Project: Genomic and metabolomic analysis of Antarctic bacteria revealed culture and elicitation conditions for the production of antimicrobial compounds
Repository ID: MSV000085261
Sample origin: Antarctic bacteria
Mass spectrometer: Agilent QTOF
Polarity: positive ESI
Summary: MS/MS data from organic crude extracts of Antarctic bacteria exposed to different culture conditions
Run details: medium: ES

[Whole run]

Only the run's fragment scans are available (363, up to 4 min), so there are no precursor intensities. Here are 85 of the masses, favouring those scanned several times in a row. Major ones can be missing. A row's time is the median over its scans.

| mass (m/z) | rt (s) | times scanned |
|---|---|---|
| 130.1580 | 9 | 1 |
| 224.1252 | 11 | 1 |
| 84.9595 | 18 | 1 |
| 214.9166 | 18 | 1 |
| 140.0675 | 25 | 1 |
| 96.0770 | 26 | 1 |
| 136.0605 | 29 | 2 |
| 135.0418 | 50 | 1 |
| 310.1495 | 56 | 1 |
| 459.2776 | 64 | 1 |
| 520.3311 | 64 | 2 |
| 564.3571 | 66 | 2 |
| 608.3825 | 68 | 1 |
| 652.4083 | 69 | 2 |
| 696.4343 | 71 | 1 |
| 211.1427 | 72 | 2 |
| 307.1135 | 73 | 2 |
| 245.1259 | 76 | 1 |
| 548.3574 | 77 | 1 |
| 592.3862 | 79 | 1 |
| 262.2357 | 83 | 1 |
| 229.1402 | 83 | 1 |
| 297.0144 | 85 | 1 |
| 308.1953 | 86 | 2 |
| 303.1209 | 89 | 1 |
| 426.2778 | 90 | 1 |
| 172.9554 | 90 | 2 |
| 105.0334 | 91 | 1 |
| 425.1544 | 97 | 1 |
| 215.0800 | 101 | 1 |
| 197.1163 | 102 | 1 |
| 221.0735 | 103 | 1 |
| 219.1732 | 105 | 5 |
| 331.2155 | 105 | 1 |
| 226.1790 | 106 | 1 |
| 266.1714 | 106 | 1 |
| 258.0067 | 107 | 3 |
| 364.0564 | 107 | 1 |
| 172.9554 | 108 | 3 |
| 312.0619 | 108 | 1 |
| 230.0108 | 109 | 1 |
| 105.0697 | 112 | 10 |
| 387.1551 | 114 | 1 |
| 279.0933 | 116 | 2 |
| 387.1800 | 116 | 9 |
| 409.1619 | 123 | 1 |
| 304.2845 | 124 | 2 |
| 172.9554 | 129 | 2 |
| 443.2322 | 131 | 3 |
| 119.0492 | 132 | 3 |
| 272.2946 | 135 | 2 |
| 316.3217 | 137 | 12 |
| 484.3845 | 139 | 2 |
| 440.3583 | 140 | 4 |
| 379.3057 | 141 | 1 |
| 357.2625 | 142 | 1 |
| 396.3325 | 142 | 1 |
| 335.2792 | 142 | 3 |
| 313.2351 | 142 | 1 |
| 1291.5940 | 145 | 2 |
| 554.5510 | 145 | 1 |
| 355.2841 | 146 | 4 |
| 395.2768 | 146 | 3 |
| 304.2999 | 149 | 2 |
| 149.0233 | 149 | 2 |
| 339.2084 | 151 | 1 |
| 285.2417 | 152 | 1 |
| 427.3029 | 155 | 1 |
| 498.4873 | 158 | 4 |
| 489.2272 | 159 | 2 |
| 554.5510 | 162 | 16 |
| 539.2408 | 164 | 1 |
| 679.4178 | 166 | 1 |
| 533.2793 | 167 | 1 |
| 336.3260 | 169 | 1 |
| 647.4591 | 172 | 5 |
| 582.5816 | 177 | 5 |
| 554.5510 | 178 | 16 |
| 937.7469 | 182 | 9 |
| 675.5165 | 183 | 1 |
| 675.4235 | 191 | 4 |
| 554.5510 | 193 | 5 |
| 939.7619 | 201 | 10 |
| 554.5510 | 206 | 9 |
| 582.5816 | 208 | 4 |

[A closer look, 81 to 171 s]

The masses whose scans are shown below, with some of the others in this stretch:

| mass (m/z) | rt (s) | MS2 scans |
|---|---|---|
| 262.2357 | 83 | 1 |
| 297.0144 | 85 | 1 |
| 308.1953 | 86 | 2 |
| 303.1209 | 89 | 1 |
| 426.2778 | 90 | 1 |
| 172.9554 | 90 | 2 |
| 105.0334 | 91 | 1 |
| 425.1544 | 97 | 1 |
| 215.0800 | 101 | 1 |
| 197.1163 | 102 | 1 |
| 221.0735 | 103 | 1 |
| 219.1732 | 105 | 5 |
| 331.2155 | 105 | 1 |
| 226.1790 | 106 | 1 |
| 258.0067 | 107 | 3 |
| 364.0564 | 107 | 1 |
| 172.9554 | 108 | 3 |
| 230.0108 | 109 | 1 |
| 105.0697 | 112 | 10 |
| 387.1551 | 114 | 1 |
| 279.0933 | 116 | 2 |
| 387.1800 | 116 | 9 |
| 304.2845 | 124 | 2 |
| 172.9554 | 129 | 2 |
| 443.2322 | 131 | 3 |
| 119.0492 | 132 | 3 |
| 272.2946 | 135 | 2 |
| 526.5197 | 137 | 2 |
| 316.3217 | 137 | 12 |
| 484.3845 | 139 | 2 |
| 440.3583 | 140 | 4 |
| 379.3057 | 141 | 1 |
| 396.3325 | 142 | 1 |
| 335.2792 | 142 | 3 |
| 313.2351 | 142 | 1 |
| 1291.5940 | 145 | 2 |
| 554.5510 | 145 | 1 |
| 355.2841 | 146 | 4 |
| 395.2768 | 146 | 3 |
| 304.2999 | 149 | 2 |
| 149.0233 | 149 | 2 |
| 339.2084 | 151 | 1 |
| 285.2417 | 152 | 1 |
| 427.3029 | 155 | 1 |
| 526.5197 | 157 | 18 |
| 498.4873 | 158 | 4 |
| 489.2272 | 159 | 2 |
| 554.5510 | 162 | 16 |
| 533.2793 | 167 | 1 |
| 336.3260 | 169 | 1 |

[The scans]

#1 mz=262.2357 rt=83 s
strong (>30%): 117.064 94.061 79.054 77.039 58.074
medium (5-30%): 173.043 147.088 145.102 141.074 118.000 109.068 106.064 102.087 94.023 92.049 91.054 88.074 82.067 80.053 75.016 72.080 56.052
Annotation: Tentative composition C14H32NO3+. A better scan would help confirm this. Much of the strong signal is not assigned to this ion.

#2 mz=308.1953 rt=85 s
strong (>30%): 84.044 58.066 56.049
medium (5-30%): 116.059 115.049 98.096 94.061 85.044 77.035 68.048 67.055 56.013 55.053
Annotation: Tentative composition C16H26N3O3+. (p = 0.53).
Peaks:
- 55.053: C4H7+
- 56.013: C2H2NO+
- 56.049: C3H6N+
- 58.066: C3H8N+
- 67.055: C5H7+
- 68.048: C4H6N+
- 84.044: C4H6NO+
- 98.096: C6H12N+
- 115.049: C4H7N2O2+ (C12H19NO lost)

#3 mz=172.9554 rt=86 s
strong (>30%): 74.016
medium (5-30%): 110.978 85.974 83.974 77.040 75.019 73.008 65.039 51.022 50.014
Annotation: Ranked ion formulas (unconfirmed): C7H3Cl2O+ 0.68.

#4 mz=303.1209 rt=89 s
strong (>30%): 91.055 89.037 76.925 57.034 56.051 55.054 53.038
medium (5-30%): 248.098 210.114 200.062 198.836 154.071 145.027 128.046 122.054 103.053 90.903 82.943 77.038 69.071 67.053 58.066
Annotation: By mass alone: 91.055 C7H7+, 69.071 C5H9+, 58.066 C3H8N+, 57.034 C3H5O+, 56.051 C3H6N+, 55.054 C4H7+. Possible markers: 91.055 (benzyl or tropylium).

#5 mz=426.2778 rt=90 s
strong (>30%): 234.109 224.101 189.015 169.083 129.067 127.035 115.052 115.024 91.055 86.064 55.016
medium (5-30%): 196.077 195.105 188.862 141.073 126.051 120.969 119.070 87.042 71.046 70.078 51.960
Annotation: By mass alone: 119.070 C5H11O3+, 87.042 C4H7O2+, 55.016 C3H3O+.

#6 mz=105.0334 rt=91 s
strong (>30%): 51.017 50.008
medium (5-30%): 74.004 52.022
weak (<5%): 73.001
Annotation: Tentative composition C7H5O+. A better scan would help confirm this. Much of the strong signal is not assigned to this ion.

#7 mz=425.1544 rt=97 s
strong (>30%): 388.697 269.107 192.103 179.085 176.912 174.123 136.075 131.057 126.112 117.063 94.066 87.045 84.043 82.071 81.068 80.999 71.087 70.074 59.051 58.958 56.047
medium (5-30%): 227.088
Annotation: By mass alone: 94.066 C6H8N+, 87.045 C4H7O2+.

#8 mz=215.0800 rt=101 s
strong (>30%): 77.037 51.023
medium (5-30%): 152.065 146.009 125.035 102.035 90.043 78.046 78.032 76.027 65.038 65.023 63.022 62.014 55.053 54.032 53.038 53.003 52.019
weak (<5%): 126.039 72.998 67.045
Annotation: Tentative composition C12H11N2O2+. (p = 0.51).
Peaks:
- 51.023: C4H3+ (C8H8N2O2 lost)
- 52.019: C3H2N+ (C9H9NO2 lost)
- 53.003: C3HO+ (C9H10N2O lost)
- 53.038: C4H5+ (C8H6N2O2 lost)
- 54.032: C3H4N+ (C9H7NO2 lost)
- 55.053: C4H7+ (C8H4N2O2 lost)
- 63.022: C5H3+ (C7H8N2O2 lost)
- 65.038: C5H5+ (C7H6N2O2 lost)
- 77.037: C6H5+ (C6H6N2O2 lost)
- 78.032: C5H4N+ (C7H7NO2 lost)
- 125.035: C5H5N2O2+ (C7H6 lost)

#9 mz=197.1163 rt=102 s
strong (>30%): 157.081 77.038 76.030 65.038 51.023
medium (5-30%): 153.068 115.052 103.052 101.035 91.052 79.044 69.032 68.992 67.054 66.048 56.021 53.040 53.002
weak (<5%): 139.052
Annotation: Tentative composition C11H17O3+. (p = 0.79).
Peaks:
- 51.023: C4H3+ (C7H14O3 lost)
- 53.002: C3HO+ (C8H16O2 lost)
- 53.040: C4H5+ (C7H12O3 lost)
- 65.038: C5H5+ (C6H12O3 lost)
- 67.054: C5H7+ (C6H10O3 lost)
- 69.032: C4H5O+ (C7H12O2 lost)
- 77.038: C6H5+ (C5H12O3 lost)

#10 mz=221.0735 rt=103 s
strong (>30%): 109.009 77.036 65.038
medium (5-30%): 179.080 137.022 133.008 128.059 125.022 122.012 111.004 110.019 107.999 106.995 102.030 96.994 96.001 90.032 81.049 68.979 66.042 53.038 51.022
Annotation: Tentative composition C11H13N2OS+. Much of the strong signal is not assigned to this ion.

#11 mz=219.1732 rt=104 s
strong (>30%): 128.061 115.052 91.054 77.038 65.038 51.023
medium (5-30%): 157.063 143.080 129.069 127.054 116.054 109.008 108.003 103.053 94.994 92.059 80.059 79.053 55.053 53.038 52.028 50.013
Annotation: The ion is C15H23O+. (p = 0.99).
Peaks:
- 51.023: C4H3+ (C11H20O lost)
- 53.038: C4H5+ (C11H18O lost)
- 55.053: C4H7+ (C11H16O lost)
- 65.038: C5H5+ (C10H18O lost)
- 77.038: C6H5+ (C9H18O lost)
- 79.053: C6H7+ (C9H16O lost)
- 91.054: C7H7+ (C8H16O lost)
- 103.053: C8H7+ (C7H16O lost)
- 115.052: C9H7+

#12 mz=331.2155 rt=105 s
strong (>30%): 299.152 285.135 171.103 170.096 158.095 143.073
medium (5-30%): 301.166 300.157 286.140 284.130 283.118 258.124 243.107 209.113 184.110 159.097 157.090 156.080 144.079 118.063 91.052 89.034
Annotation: [M]+ of C23H27N2; best candidate, uncertain: CN1C(=CC2=[N+](C)c3ccccc3C2(C)C)C(C)(C)c2ccccc21. Much of the strong signal is not assigned to this ion.

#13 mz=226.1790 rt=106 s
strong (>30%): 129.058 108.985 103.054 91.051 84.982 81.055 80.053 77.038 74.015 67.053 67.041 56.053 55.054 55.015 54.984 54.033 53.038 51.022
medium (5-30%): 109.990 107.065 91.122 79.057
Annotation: Tentative composition C13H24NO2+. This spectrum alone may not be enough to confirm it. Much of the strong signal is not assigned to this ion.

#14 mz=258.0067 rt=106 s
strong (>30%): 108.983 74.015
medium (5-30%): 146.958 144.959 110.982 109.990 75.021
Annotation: Tentative composition C11H10Cl2NO2+. (p = 0.50).
Peaks:
- 144.959: C6H3Cl2+ (C5H7NO2 lost)

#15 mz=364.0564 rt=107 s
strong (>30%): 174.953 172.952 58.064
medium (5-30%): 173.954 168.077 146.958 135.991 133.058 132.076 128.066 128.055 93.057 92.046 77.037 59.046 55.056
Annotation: Likely formula C15H17Cl2N3O2 ([M+Na]+, ion C15H17Cl2N3NaO2+). This ion alone may not settle the call. (p = 0.91).
Peaks:
- 58.064: C3H8N+
- 132.076: C4H10N3O2+
- 172.952: C5H4Cl2NaO+ (C10H13N3O lost)

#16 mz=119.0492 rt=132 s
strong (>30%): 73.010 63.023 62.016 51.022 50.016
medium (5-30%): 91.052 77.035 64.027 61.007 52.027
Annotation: The ion is C8H7O+. (p = 1.00).
Peaks:
- 51.022: C4H3+ (C4H4O lost)
- 63.023: C5H3+ (C3H4O lost)

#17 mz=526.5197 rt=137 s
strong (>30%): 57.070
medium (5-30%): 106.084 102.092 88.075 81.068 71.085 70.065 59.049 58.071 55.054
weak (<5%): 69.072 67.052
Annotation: The ion is C33H68NO3+. (p = 0.96).
Peaks:
- 55.054: C4H7+
- 57.070: C4H9+
- 59.049: C3H7O+
- 71.085: C5H11+

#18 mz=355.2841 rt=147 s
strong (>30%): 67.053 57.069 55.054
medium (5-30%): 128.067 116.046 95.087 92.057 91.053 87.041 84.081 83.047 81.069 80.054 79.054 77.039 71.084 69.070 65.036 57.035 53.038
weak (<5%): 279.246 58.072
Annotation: The ion is C21H39O4+. (p = 1.00).
Peaks:
- 53.038: C4H5+
- 55.054: C4H7+
- 57.035: C3H5O+
- 57.069: C4H9+
- 67.053: C5H7+
- 69.070: C5H9+
- 71.084: C5H11+
- 77.039: C6H5+
- 79.054: C6H7+
- 81.069: C6H9+
- 91.053: C7H7+

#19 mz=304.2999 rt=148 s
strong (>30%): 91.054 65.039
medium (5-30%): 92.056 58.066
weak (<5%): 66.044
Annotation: [M]+ of C21H38N: Benzododecinium, CCCCCCCCCCCC[N+](C)(C)Cc1ccccc1, or an isomer much like it. (p = 0.90). Class: Benzene and substituted derivatives.
Peaks:
- 58.066: C3H8N+
- 65.039: C5H5+
- 91.054: C7H7+

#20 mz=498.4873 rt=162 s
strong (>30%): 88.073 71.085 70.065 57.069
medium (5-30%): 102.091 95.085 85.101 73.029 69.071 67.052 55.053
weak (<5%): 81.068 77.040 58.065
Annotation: The ion is C31H64NO3+. (p = 0.93).
Peaks:
- 55.053: C4H7+
- 57.069: C4H9+
- 69.071: C5H9+
- 71.085: C5H11+
- 73.029: C3H5O2+
- 77.040: C6H5+
- 85.101: C6H13+
- 95.085: C7H11+

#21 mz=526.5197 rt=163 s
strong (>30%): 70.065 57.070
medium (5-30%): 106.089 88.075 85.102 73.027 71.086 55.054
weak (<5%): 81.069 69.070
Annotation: The ion is C33H68NO3+. (p = 0.96).
Peaks:
- 55.054: C4H7+
- 57.070: C4H9+
- 69.070: C5H9+
- 71.086: C5H11+
- 73.027: C3H5O2+
- 81.069: C6H9+
- 85.102: C6H13+

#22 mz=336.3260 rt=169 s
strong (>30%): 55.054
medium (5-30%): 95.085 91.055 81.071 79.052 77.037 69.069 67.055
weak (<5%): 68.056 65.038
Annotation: The ion is C22H42NO+. (p = 0.94).
Peaks:
- 55.054: C4H7+
- 65.038: C5H5+
- 67.055: C5H7+
- 69.069: C5H9+
- 77.037: C6H5+
- 79.052: C6H7+
- 81.071: C6H9+
- 91.055: C7H7+
- 95.085: C7H11+

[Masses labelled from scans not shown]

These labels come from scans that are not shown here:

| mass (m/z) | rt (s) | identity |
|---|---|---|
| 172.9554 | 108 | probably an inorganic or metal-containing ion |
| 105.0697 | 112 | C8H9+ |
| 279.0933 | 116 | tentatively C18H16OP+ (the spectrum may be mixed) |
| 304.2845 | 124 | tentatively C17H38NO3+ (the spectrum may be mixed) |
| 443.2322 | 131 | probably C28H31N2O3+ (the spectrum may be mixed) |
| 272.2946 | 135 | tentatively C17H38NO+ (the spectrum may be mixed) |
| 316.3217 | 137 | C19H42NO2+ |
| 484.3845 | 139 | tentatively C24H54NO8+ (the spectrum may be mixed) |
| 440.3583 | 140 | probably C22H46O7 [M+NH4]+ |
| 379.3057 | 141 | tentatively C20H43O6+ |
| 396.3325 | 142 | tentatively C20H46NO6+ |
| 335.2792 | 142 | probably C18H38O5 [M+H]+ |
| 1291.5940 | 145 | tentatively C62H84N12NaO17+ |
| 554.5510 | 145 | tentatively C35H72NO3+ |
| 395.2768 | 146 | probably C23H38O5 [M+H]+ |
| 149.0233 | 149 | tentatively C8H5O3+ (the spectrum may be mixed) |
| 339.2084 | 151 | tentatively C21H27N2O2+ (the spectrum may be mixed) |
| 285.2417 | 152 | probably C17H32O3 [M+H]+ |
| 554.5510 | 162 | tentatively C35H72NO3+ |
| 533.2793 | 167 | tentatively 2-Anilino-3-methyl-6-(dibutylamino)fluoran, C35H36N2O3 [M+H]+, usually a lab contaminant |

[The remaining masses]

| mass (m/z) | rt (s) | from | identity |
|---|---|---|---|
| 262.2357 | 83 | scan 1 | tentatively C14H32NO3+ (the spectrum may be mixed) |
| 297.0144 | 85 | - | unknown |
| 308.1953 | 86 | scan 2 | tentatively C16H26N3O3+ |
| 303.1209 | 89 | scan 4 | unknown |
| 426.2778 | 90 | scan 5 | unknown |
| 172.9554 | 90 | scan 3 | unknown |
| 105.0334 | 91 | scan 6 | tentatively C7H5O+ (the spectrum may be mixed) |
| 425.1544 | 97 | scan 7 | unknown |
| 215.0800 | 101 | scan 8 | tentatively C12H11N2O2+ |
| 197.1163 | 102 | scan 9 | tentatively C11H17O3+ |
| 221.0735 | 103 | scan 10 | tentatively C11H13N2OS+ (the spectrum may be mixed) |
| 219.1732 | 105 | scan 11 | C15H23O+ |
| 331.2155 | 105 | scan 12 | tentatively CN1C(=CC2=[N+](C)c3ccccc3C2(C)C)C(C)(C)c2ccccc21, C23H27N2 [M]+ (the spectrum may be mixed), usually a lab contaminant |
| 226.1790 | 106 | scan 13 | tentatively C13H24NO2+ (the spectrum may be mixed) |
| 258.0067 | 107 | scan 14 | tentatively C11H10Cl2NO2+ |
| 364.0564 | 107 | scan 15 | probably C15H17Cl2N3O2 [M+Na]+ |
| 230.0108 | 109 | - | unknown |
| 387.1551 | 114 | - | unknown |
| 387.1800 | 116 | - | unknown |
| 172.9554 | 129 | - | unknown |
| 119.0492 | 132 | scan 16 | C8H7O+ |
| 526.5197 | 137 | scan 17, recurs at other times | C33H68NO3+ (perhaps background, or a peak's tail) |
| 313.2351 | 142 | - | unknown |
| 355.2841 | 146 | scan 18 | C21H39O4+ |
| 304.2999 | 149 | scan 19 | Benzododecinium or an isomer, C21H38N [M]+, usually a lab contaminant |
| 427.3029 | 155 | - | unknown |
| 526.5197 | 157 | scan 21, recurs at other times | C33H68NO3+ (perhaps background, or a peak's tail) |
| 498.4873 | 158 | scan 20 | C31H64NO3+ |
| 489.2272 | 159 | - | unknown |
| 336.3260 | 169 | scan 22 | C22H42NO+ |